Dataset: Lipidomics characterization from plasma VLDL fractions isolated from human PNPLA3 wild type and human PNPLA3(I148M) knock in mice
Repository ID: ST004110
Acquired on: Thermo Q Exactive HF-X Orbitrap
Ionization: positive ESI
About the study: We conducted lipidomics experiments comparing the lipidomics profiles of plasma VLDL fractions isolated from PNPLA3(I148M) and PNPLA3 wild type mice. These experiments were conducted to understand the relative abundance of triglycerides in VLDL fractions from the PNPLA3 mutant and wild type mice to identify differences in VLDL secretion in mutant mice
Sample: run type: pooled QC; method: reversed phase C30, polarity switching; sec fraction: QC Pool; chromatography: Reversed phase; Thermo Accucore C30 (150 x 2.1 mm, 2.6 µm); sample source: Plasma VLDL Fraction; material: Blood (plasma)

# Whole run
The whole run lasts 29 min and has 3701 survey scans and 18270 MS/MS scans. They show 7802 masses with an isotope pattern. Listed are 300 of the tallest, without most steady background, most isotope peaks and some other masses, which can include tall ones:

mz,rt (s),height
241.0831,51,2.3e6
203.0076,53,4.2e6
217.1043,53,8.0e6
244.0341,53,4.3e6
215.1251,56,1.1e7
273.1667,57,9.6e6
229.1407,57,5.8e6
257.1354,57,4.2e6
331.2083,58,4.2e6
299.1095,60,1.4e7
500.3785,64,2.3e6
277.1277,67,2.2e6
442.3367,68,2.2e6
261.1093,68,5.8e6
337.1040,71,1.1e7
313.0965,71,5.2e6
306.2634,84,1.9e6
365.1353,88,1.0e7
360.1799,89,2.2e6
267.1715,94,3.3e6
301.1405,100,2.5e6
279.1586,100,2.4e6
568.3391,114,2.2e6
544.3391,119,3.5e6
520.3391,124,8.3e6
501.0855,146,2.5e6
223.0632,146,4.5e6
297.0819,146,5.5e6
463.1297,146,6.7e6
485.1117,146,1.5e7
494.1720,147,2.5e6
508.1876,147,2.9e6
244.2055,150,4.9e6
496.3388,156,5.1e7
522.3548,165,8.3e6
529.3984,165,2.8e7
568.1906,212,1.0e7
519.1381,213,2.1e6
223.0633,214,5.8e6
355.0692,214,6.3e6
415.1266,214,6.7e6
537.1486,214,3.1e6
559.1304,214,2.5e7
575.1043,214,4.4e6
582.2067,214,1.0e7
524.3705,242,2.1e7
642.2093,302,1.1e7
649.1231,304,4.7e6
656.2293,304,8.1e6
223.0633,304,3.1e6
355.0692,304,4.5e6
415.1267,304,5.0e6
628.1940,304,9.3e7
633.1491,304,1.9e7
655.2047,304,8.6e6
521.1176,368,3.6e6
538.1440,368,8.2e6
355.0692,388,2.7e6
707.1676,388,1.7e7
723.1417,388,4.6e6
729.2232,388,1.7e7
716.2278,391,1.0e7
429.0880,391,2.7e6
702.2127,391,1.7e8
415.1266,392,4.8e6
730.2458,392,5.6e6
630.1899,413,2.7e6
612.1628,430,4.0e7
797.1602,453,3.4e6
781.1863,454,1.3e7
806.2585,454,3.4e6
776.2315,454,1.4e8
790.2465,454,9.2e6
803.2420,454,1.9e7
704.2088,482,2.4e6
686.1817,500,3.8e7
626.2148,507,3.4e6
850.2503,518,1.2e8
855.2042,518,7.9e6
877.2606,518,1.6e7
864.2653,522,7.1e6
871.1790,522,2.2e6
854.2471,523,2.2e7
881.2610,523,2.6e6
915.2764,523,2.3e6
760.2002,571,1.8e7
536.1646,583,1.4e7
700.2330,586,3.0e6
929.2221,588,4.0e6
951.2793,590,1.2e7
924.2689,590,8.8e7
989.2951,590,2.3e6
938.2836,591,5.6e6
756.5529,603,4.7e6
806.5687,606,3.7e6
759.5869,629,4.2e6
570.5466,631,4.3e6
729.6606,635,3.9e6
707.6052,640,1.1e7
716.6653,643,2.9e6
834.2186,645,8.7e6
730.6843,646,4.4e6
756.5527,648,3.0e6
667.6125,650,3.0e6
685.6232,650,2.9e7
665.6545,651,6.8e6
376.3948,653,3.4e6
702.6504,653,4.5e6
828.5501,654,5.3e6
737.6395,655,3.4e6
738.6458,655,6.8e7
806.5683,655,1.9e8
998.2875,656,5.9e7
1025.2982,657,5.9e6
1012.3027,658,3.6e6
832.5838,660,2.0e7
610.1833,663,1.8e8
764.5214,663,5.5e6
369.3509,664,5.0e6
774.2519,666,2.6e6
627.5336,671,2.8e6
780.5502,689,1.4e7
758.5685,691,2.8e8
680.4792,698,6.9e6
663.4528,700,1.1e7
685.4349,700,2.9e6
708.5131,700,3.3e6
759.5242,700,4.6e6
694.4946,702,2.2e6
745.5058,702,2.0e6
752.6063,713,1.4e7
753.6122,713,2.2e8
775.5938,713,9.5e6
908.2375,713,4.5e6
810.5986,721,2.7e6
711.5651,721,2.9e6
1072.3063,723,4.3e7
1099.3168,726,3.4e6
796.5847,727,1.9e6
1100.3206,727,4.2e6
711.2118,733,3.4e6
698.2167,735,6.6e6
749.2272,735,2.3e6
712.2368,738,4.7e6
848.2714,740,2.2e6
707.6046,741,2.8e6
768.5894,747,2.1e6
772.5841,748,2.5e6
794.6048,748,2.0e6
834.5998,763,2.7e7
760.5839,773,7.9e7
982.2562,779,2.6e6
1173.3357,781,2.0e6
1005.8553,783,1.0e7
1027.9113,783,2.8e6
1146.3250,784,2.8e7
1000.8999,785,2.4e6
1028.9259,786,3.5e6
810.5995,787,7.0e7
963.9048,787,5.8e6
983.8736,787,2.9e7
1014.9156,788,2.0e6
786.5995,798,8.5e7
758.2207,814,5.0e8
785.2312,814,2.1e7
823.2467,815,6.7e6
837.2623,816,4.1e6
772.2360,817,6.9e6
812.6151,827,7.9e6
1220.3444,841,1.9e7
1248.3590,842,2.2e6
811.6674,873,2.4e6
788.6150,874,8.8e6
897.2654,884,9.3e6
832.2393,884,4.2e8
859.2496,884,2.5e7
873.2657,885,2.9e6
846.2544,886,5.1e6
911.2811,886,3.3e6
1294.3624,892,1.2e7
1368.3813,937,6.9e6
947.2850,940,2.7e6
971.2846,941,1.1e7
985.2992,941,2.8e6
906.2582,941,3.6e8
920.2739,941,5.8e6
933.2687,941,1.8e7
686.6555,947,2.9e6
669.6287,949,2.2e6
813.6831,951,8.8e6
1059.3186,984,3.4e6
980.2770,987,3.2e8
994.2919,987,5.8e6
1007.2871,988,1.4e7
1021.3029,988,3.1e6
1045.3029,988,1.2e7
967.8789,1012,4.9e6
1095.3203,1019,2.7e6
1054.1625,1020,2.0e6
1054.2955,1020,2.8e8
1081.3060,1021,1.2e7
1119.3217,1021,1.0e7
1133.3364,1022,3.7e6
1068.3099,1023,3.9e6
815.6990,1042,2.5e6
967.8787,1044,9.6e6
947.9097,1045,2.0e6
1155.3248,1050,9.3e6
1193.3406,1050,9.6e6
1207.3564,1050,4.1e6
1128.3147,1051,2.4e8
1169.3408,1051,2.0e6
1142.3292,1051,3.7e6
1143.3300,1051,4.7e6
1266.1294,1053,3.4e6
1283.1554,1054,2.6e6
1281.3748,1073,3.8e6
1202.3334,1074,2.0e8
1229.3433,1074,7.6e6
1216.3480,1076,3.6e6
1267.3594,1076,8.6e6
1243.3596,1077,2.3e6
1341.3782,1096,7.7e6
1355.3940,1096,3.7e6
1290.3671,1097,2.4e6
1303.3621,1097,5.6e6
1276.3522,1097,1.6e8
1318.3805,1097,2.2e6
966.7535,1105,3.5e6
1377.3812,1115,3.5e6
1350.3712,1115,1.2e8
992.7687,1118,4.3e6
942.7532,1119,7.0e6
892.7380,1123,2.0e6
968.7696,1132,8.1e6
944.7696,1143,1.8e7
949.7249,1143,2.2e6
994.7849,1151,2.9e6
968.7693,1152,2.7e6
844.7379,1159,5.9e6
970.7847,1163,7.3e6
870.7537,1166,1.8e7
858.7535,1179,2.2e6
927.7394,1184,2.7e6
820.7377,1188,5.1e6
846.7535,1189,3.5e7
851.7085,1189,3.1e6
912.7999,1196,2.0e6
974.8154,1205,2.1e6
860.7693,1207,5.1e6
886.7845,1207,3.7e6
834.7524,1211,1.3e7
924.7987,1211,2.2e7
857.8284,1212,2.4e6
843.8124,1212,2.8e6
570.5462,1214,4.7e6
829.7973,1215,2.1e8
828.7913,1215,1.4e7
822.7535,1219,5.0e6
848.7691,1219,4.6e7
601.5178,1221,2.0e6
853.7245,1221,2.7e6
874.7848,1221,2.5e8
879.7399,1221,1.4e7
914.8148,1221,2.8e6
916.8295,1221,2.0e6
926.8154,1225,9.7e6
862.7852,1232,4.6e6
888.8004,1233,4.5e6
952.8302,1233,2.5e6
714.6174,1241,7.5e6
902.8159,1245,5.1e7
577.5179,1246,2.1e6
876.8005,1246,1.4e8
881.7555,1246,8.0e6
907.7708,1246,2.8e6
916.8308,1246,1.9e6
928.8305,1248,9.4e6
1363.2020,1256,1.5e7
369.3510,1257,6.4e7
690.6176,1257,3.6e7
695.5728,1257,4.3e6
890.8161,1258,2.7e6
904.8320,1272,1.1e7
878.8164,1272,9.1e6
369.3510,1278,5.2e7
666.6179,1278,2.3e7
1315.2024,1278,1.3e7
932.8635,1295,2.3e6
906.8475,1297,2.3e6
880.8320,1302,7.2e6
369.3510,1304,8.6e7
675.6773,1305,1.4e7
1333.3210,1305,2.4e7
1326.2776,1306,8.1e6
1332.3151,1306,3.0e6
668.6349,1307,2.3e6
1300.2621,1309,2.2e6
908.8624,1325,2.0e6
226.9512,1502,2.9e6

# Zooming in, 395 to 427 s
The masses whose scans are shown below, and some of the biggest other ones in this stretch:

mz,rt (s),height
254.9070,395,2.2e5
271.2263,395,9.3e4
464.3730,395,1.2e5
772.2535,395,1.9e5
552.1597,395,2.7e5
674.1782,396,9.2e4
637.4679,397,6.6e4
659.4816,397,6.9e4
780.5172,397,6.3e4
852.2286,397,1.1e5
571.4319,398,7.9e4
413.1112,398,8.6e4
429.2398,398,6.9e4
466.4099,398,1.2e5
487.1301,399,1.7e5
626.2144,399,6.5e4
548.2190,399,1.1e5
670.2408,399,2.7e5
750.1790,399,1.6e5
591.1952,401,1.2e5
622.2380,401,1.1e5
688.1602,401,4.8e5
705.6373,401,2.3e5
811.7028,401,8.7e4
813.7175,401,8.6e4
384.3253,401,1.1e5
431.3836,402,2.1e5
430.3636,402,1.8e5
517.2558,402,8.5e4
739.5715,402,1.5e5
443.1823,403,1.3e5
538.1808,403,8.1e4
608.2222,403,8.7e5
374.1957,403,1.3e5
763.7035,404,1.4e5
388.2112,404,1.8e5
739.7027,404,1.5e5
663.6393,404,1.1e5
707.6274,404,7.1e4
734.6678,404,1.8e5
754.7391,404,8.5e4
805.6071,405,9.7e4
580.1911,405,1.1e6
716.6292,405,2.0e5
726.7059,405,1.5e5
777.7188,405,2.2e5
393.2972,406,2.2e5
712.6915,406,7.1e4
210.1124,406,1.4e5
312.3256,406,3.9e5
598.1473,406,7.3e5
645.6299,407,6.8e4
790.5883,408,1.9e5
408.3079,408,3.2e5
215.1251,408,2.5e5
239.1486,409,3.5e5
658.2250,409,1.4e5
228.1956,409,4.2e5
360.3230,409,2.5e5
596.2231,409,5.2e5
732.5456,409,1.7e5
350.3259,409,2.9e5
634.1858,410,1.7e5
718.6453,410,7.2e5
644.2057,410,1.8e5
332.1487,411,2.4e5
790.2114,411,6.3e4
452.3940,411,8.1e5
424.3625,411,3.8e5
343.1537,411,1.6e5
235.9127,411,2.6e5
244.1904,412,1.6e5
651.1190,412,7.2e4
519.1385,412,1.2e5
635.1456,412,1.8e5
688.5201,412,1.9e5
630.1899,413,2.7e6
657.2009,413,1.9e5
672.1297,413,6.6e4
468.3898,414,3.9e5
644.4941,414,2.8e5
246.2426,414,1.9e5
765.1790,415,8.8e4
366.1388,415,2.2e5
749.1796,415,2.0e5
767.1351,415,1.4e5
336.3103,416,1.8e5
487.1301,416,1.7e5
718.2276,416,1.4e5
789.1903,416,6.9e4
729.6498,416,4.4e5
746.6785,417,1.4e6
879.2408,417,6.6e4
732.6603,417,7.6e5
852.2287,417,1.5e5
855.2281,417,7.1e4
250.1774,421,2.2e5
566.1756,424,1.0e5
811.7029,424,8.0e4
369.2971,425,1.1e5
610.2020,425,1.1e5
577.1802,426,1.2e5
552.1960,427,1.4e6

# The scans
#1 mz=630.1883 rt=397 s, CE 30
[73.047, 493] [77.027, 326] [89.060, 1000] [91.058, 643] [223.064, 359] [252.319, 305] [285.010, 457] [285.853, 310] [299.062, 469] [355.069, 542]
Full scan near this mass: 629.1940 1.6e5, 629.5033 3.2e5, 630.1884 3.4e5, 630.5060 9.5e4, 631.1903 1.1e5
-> Reads as siloxane background ion. This scan alone may not settle the call. Estimated probability 0.93.

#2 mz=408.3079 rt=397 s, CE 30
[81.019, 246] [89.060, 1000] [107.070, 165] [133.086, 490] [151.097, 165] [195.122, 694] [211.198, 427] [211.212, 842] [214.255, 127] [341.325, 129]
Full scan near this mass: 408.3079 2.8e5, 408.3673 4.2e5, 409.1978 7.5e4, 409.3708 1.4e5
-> Fragments with one fitting formula: 151.097 C6H15O4+, 133.086 C6H13O3+, 107.070 C4H11O3+, 89.060 C4H9O2+. Commonly read as 133.086 (polyethylene glycol unit), 89.060 (polyethylene glycol unit), though other structures fit. The spectrum may be mixed.

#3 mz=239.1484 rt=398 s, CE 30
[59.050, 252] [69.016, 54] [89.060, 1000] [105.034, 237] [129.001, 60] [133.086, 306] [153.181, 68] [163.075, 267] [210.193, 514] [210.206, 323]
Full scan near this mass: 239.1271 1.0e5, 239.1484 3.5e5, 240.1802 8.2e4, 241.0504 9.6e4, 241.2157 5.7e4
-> Likely formula C10H22O6 ([M+H]+, ion C10H23O6+). Estimated probability 0.79. Likely class: Organooxygen compounds.
Fragment ions: m/z 133.086 C6H13O3+; m/z 105.034 C7H5O+; m/z 89.060 C4H9O2+; m/z 59.050 C3H7O+
Chance of each structure for C10H22O6 [M+H]+: pentaethylene glycol, OCCOCCOCCOCCOCCO: 0.12; other: 0.88

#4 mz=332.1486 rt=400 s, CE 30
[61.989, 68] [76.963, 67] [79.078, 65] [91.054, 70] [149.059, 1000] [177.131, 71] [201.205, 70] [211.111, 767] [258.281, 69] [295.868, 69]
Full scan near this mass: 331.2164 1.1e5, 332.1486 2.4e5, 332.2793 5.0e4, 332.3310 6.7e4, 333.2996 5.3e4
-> Ion formula probably C18H22NO5+. Estimated probability 0.73.
Fragment ions: m/z 211.111 C15H15O+; m/z 149.059 C9H9O2+; m/z 91.054 C7H7+

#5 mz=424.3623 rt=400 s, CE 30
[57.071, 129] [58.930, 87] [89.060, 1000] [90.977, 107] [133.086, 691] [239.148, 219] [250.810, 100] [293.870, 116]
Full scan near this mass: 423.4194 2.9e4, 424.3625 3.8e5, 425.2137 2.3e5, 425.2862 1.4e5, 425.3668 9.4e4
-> Tentatively Laureth-5, CCCCCCCCCCCCOCCOCCOCCOCCOCCO or a related isomer (C22H46O6, [M+NH4]+). Estimated probability 0.54. Likely class: Organooxygen compounds.
Fragment ions: m/z 239.148 C10H23O6+; m/z 57.071 C4H9+

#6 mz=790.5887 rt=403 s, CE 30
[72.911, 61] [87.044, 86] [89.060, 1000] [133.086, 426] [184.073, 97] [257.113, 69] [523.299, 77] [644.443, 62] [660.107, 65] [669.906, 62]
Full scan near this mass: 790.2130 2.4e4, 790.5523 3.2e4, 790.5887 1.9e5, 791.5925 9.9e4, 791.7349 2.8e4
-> Ion formula probably C39H84NO14+. This spectrum alone may not be enough to confirm it. Estimated probability 0.54.
Fragment ions: m/z 133.086 C6H13O3+; m/z 89.060 C4H9O2+; m/z 87.044 C4H7O2+
Chance of each structure for C39H80O14 [M+NH4]+: CCCCCCCCCCCCCOCCOCCOCCOCCOCCOCCOCCOCCOCCOCCOCCOCCOCCO: 0.12; other: 0.88

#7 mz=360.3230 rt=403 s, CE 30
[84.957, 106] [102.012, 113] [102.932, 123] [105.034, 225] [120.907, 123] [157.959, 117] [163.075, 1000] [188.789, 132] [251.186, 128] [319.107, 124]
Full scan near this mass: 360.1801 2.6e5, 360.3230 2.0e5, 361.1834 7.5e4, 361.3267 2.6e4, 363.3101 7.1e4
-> Ion formula C22H43NNaO+; adduct and structure open. Another ion of the same compound would help confirm this. Much of the strong signal is not assigned to this ion. The spectrum may be mixed.

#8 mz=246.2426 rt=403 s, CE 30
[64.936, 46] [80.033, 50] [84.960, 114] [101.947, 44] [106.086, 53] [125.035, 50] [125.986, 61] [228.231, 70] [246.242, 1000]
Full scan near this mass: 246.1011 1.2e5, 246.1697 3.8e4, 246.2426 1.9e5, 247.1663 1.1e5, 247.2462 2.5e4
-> Ion formula probably C14H32NO2+.

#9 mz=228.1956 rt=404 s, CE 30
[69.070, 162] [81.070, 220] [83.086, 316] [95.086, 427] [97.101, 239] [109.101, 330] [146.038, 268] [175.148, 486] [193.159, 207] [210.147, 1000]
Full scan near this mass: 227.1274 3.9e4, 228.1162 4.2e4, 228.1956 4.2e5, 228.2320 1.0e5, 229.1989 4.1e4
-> Ion formula C13H26NO2+; adduct and structure open. Estimated probability 1.00.
Fragment ions: m/z 193.159 C13H21O+; m/z 175.148 C13H19+; m/z 109.101 C8H13+; m/z 97.101 C7H13+; m/z 95.086 C7H11+; m/z 83.086 C6H11+; m/z 81.070 C6H9+; m/z 69.070 C5H9+
Chance of each structure: decyl prop-2-ynoate, C#CC(=O)OCCCCCCCCCC as [M+NH4]+: 0.04; 1-(heptan-2-ylamino)cyclopentane-1-carboxylic acid, CCCCCC(C)NC1(C(=O)O)CCCC1 as [M+H]+: 0.04; 13-aminotridec-8-enoic acid, NCCCCC=CCCCCCCC(=O)O as [M+H]+: 0.03; other: 0.89

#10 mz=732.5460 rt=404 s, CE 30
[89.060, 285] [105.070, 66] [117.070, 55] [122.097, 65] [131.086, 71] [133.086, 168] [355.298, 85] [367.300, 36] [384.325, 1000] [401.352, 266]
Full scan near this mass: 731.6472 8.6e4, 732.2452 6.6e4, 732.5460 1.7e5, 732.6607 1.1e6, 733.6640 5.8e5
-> Ion formula probably C36H78NO13+. This spectrum alone may not be enough to confirm it. The spectrum may be mixed.

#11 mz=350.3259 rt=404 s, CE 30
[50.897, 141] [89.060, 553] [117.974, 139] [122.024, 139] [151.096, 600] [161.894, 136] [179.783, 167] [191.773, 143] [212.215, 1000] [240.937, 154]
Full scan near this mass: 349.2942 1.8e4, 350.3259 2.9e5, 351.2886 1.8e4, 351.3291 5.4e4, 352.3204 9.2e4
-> Ion formula probably C19H44NO4+. This scan alone may not settle the call. Much of the strong signal is not assigned to this ion.

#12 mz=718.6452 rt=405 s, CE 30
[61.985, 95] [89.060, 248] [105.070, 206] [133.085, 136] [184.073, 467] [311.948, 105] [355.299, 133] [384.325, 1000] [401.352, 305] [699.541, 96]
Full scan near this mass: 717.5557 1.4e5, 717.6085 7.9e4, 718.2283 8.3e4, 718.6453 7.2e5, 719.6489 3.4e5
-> Fragments with one fitting formula: 105.070 C8H9+, 89.060 C4H9O2+. Commonly read as 89.060 (polyethylene glycol unit), though other structures fit.

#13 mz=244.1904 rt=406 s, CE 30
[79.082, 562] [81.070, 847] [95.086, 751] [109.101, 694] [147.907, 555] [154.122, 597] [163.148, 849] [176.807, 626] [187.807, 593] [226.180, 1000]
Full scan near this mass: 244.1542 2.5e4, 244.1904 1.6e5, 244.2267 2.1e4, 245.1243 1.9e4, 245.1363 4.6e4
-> Ion formula probably C13H26NO3+. Estimated probability 0.88.
Fragment ions: m/z 226.180 C13H24NO2+; m/z 163.148 C12H19+; m/z 154.122 C9H16NO+; m/z 109.101 C8H13+; m/z 95.086 C7H11+; m/z 81.070 C6H9+

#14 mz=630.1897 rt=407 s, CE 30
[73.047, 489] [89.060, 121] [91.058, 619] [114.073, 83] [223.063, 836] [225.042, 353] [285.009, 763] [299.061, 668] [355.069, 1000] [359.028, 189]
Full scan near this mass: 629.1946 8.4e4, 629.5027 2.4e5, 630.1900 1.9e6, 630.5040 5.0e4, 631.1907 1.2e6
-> Reads as siloxane background ion. Estimated probability 0.95.

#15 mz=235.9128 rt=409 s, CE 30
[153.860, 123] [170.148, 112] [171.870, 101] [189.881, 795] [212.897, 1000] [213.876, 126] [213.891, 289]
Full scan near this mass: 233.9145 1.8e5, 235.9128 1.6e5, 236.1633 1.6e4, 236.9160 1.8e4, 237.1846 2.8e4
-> Reads as inorganic or metal-containing ion. Estimated probability 0.80.

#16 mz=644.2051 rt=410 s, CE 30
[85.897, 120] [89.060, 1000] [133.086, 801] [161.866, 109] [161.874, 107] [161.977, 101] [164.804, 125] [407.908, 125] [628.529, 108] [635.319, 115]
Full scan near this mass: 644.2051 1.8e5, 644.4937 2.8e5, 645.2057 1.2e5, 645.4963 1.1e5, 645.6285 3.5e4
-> Fragments with one fitting formula: 133.086 C6H13O3+, 89.060 C4H9O2+. Commonly read as 133.086 (polyethylene glycol unit), 89.060 (polyethylene glycol unit), though other structures fit. The spectrum may be mixed.

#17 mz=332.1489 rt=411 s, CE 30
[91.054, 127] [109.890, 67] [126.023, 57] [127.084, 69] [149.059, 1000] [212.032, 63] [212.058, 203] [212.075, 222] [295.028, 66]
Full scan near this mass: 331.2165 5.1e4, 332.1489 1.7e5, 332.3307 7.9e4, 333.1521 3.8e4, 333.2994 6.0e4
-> Ion formula probably C18H22NO5+. Estimated probability 0.82.
Fragment ions: m/z 149.059 C9H9O2+; m/z 91.054 C7H7+

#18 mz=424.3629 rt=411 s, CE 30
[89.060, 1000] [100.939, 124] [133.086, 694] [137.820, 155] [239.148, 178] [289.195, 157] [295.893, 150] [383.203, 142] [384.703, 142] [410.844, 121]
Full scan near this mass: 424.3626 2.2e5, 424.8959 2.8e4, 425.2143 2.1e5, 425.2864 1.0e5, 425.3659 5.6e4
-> Tentatively Laureth-5, CCCCCCCCCCCCOCCOCCOCCOCCOCCO or a related isomer (C22H46O6, [M+NH4]+). Estimated probability 0.57.
Fragment ions: m/z 239.148 C10H23O6+

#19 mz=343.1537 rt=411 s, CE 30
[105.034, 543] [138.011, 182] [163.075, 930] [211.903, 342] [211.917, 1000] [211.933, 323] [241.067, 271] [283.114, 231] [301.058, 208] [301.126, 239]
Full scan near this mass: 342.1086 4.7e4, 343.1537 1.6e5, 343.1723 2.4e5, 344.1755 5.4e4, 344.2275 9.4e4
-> Ion formula probably C20H23O5+. Another ion of the same compound would help confirm this. Much of the strong signal is not assigned to this ion. The spectrum may be mixed.

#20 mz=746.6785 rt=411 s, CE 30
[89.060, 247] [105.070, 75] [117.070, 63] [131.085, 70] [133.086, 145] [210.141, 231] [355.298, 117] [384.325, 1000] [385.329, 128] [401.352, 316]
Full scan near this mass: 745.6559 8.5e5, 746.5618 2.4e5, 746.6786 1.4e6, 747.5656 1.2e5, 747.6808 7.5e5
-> Fragments with one fitting formula: 133.086 C6H13O3+, 131.085 C10H11+, 117.070 C9H9+, 105.070 C8H9+, 89.060 C4H9O2+. Commonly read as 89.060 (polyethylene glycol unit), though other structures fit.

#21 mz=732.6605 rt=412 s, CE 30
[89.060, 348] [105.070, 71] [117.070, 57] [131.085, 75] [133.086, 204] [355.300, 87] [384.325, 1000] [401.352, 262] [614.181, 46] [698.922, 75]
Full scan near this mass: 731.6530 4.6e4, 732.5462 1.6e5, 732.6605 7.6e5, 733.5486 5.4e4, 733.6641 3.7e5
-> Fragments with one fitting formula: 133.086 C6H13O3+, 131.085 C10H11+, 117.070 C9H9+, 105.070 C8H9+, 89.060 C4H9O2+. Commonly read as 133.086 (polyethylene glycol unit), 89.060 (polyethylene glycol unit), though other structures fit.

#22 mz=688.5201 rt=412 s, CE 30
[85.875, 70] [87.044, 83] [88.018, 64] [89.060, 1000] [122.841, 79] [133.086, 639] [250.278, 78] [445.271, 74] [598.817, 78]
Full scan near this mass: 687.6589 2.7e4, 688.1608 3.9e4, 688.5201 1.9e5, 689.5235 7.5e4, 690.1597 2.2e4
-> Likely formula C34H70O12 ([M+NH4]+, ion C34H74NO12+). Estimated probability 0.84.
Fragment ions: m/z 133.086 C6H13O3+; m/z 89.060 C4H9O2+; m/z 87.044 C4H7O2+
Chance of each structure for C34H70O12 [M+NH4]+: CCCCCCCCCCCCOCCOCCOCCOCCOCCOCCOCCOCCOCCOCCOCCO: 0.18; CCCCCCCCCCC(C)OCCOCCOCCOCCOCCOCCOCCOCCOCCOCCOCCO (in silico): 0.04; other: 0.78

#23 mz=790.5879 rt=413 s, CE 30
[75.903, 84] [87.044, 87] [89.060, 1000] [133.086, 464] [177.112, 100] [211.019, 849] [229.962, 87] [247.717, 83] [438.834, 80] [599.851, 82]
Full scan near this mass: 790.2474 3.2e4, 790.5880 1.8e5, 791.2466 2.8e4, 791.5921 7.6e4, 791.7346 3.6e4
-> Ion formula probably C39H84NO14+. This spectrum alone may not be enough to confirm it. Estimated probability 0.74.
Fragment ions: m/z 177.112 C8H17O4+; m/z 133.086 C6H13O3+; m/z 89.060 C4H9O2+; m/z 87.044 C4H7O2+
Chance of each structure for C39H80O14 [M+NH4]+: CCCCCCCCCCCCCOCCOCCOCCOCCOCCOCCOCCOCCOCCOCCOCCOCCOCCO: 0.17; CC(C)CCCCCCCCCCOCCOCCOCCOCCOCCOCCOCCOCCOCCOCCOCCOCCOCCO: 0.03; other: 0.80

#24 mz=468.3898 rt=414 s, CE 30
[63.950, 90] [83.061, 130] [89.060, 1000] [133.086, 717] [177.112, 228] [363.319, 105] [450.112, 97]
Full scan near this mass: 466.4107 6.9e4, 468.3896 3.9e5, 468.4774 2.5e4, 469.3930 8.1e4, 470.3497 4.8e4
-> Likely formula C24H50O7 ([M+NH4]+, ion C24H54NO7+). Estimated probability 0.74.
Chance of each structure for C24H50O7 [M+NH4]+: Hexaethylene glycol monododecyl ether, CCCCCCCCCCCCOCCOCCOCCOCCOCCOCCO: 0.31; other: 0.69

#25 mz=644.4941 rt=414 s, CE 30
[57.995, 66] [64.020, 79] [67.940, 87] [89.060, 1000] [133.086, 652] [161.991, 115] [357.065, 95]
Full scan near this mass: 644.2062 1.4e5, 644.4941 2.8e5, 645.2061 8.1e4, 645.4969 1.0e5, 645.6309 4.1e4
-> Tentatively CCCCCCCCCCCCOCCOCCOCCOCCOCCOCCOCCOCCOCCOCCO or a related isomer (C32H66O11, [M+NH4]+). Estimated probability 0.60.
Fragment ions: m/z 133.086 C6H13O3+; m/z 89.060 C4H9O2+

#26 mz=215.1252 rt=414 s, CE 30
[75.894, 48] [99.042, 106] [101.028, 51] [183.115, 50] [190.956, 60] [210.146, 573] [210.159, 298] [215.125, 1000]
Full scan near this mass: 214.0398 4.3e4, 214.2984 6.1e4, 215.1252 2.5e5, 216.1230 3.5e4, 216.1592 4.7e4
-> Ion formula probably C9H20NaO4+. This scan alone may not settle the call.

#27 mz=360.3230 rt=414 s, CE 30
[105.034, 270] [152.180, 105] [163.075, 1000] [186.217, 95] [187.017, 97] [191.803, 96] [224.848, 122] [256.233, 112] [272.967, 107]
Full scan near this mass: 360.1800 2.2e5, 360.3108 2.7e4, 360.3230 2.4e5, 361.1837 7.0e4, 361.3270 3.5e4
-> Ion formula C22H43NNaO+; adduct and structure open. Another ion of the same compound would help confirm this. Much of the strong signal is not assigned to this ion. The spectrum may be mixed.

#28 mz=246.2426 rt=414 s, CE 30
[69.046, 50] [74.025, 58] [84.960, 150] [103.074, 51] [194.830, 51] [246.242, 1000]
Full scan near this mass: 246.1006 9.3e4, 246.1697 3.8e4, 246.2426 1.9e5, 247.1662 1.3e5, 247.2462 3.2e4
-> Ion formula probably C14H32NO2+. This scan alone may not settle the call.

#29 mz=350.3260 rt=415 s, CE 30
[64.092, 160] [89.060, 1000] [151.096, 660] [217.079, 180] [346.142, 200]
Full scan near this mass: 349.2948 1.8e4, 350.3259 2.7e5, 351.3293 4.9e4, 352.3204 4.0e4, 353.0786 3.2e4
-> Tentatively 2-[2-(2-tridecoxyethoxy)ethoxy]ethanol, CCCCCCCCCCCCCOCCOCCOCCO or a related isomer (C19H40O4, [M+NH4]+). Estimated probability 0.52. Likely class: Organooxygen compounds.
Fragment ions: m/z 151.096 C6H15O4+

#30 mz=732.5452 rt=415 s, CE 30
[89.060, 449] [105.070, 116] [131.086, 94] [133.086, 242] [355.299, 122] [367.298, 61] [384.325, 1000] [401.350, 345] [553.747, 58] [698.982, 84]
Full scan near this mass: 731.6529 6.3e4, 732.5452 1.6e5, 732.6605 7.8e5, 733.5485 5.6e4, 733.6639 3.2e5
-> Ion formula probably C36H78NO13+. This spectrum alone may not be enough to confirm it. Estimated probability 0.50. The spectrum may be mixed.
Fragment ions: m/z 355.299 C25H39O+; m/z 133.086 C6H13O3+; m/z 131.086 C10H11+; m/z 105.070 C8H9+; m/z 89.060 C4H9O2+

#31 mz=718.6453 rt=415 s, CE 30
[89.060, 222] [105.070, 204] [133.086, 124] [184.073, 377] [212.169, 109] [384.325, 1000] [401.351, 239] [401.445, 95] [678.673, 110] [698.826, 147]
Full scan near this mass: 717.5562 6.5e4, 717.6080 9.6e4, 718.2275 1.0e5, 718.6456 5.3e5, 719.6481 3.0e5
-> Fragments with one fitting formula: 133.086 C6H13O3+, 105.070 C8H9+, 89.060 C4H9O2+. Commonly read as 89.060 (polyethylene glycol unit), though other structures fit.

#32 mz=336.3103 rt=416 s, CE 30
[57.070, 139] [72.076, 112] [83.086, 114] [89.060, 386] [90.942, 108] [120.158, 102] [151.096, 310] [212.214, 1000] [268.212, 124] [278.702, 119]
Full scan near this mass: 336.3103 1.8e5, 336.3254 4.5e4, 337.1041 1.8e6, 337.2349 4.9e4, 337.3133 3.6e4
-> Ion formula probably C18H42NO4+. This scan alone may not settle the call. Much of the strong signal is not assigned to this ion.

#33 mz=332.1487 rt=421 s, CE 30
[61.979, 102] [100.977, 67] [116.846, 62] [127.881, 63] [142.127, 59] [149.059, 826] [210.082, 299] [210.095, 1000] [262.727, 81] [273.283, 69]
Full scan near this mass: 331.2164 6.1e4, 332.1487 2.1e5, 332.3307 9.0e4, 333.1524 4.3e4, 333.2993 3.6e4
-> Ion formula probably C18H22NO5+. This scan alone may not settle the call. Much of the strong signal is not assigned to this ion.

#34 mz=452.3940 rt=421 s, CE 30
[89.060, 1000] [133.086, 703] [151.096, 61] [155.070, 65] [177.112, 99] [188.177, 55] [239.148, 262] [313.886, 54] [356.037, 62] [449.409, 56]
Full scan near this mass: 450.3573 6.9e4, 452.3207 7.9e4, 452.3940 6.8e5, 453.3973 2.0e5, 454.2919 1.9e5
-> Tentatively CCCCCCCCCCCCCCOCCOCCOCCOCCOCCO or a related isomer (C24H50O6, [M+NH4]+). Estimated probability 0.52. Likely class: Organooxygen compounds.
Fragment ions: m/z 239.148 C10H23O6+; m/z 155.070 C8H11O3+; m/z 151.096 C6H15O4+
Chance of each structure for C24H50O6 [M+NH4]+: CCCCCCCCCCCCCCOCCOCCOCCOCCOCCO: 0.42; other: 0.58

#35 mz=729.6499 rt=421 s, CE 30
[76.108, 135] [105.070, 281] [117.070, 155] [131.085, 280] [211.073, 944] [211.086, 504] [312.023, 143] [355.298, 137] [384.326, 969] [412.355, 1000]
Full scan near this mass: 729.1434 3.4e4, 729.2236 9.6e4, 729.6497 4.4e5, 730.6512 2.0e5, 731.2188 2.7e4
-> Fragments with one fitting formula: 131.085 C10H11+, 117.070 C9H9+, 105.070 C8H9+.

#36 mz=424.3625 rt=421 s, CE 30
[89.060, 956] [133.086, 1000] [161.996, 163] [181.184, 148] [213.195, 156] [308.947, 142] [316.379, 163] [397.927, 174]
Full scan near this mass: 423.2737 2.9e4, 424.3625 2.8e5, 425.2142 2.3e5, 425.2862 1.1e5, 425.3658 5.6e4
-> Tentatively Laureth-5, CCCCCCCCCCCCOCCOCCOCCOCCOCCO or a related isomer (C22H46O6, [M+NH4]+). Estimated probability 0.55.
Chance of each structure for C22H46O6 [M+NH4]+: Laureth-5, CCCCCCCCCCCCOCCOCCOCCOCCOCCO: 0.10; other: 0.90

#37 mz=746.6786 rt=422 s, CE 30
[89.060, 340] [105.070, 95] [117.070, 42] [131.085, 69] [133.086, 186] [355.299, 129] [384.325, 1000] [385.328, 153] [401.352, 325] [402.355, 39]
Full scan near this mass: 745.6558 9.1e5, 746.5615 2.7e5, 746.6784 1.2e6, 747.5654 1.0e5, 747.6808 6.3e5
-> Fragments with one fitting formula: 133.086 C6H13O3+, 131.085 C10H11+, 105.070 C8H9+, 89.060 C4H9O2+. Commonly read as 133.086 (polyethylene glycol unit), 89.060 (polyethylene glycol unit), though other structures fit.

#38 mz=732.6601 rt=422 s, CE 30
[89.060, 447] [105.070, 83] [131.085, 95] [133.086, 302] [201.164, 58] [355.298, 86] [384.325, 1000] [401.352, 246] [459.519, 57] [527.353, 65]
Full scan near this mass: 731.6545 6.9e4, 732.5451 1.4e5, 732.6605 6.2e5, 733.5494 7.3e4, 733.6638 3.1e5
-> Fragments with one fitting formula: 133.086 C6H13O3+, 131.085 C10H11+, 105.070 C8H9+, 89.060 C4H9O2+. Commonly read as 133.086 (polyethylene glycol unit), 89.060 (polyethylene glycol unit), though other structures fit.

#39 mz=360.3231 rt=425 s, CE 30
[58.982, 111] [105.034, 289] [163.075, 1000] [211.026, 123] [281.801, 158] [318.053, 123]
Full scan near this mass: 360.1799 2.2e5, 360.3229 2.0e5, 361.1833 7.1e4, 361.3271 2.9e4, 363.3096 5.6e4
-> Ion formula C22H43NNaO+; adduct and structure open. Another ion of the same compound would help confirm this. Much of the strong signal is not assigned to this ion. The spectrum may be mixed.

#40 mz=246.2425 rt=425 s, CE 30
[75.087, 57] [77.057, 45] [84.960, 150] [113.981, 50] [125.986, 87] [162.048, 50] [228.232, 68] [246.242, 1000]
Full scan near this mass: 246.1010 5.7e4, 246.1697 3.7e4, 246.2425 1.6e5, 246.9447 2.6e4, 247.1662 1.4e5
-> Ion formula probably C14H32NO2+.

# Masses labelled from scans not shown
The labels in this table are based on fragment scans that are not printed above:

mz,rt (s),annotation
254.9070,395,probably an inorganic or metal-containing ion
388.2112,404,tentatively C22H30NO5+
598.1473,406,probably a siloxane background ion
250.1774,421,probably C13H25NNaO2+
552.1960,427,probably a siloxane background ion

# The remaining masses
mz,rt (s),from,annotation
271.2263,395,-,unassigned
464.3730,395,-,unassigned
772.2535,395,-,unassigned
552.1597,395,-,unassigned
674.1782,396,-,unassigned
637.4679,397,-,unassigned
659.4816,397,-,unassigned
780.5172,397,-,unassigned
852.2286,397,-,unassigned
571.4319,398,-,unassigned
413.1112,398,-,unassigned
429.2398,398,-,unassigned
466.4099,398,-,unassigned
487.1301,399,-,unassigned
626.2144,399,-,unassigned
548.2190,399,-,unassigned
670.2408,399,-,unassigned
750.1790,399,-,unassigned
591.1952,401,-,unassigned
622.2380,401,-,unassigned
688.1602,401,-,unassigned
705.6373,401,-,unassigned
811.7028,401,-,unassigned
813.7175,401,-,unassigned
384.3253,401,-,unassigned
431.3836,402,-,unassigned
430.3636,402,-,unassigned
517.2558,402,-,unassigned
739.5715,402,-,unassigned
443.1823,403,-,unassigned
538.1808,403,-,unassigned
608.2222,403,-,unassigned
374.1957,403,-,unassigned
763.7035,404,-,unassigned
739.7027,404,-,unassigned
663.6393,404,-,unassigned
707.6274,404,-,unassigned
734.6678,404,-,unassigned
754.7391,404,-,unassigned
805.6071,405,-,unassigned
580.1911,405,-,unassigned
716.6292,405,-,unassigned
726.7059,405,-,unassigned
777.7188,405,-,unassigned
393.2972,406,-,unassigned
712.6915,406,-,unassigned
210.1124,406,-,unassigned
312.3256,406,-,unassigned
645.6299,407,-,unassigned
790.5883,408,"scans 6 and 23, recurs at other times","tentatively C39H84NO14+ (perhaps background, or a peak's tail)"
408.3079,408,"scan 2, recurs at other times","unassigned (perhaps background, or a peak's tail)"
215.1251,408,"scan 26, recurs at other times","tentatively C9H20NaO4+ (perhaps background, or a peak's tail)"
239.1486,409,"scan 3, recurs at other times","probably C10H22O6 [M+H]+ (perhaps background, or a peak's tail)"
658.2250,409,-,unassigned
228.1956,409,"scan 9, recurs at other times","C13H26NO2+ (perhaps background, or a peak's tail)"
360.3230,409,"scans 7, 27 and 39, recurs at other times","probably C22H43NNaO+ (the spectrum may be mixed) (perhaps background, or a peak's tail)"
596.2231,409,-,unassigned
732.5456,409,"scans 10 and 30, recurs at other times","tentatively C36H78NO13+ (the spectrum may be mixed) (perhaps background, or a peak's tail)"
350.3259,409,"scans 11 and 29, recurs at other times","tentatively 2-[2-(2-tridecoxyethoxy)ethoxy]ethanol or an isomer, C19H40O4 [M+NH4]+, usually a lab contaminant (perhaps background, or a peak's tail)"
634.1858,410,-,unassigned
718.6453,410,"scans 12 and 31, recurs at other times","unassigned (perhaps background, or a peak's tail)"
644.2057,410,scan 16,unassigned
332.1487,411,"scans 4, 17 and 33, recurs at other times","tentatively C18H22NO5+ (perhaps background, or a peak's tail)"
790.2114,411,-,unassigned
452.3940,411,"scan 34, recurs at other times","tentatively CCCCCCCCCCCCCCOCCOCCOCCOCCOCCO or an isomer, C24H50O6 [M+NH4]+, usually a lab contaminant (perhaps background, or a peak's tail)"
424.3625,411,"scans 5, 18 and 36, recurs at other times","tentatively Laureth-5 or an isomer, C22H46O6 [M+NH4]+, usually a lab contaminant (perhaps background, or a peak's tail)"
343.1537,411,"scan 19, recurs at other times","tentatively C20H23O5+ (the spectrum may be mixed) (perhaps background, or a peak's tail)"
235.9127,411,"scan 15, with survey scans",probably an isotope peak of 233.9146
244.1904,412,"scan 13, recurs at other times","tentatively C13H26NO3+ (perhaps background, or a peak's tail)"
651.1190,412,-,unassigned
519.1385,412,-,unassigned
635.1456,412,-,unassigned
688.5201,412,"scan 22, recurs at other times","probably C34H70O12 [M+NH4]+ (perhaps background, or a peak's tail)"
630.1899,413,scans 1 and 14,probably a siloxane background ion
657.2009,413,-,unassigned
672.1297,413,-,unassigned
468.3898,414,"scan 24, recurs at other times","probably C24H50O7 [M+NH4]+ (perhaps background, or a peak's tail)"
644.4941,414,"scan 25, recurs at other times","tentatively CCCCCCCCCCCCOCCOCCOCCOCCOCCOCCOCCOCCOCCOCCO or an isomer, C32H66O11 [M+NH4]+, usually a lab contaminant (perhaps background, or a peak's tail)"
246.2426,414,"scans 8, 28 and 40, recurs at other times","tentatively C14H32NO2+ (perhaps background, or a peak's tail)"
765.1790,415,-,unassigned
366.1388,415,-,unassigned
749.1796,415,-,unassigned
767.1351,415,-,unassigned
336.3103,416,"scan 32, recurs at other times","tentatively C18H42NO4+ (the spectrum may be mixed) (perhaps background, or a peak's tail)"
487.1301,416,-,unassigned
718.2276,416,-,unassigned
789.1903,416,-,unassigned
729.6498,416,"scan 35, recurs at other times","unassigned (perhaps background, or a peak's tail)"
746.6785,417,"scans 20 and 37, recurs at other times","unassigned (perhaps background, or a peak's tail)"
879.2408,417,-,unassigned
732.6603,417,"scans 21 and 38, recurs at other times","unassigned (perhaps background, or a peak's tail)"
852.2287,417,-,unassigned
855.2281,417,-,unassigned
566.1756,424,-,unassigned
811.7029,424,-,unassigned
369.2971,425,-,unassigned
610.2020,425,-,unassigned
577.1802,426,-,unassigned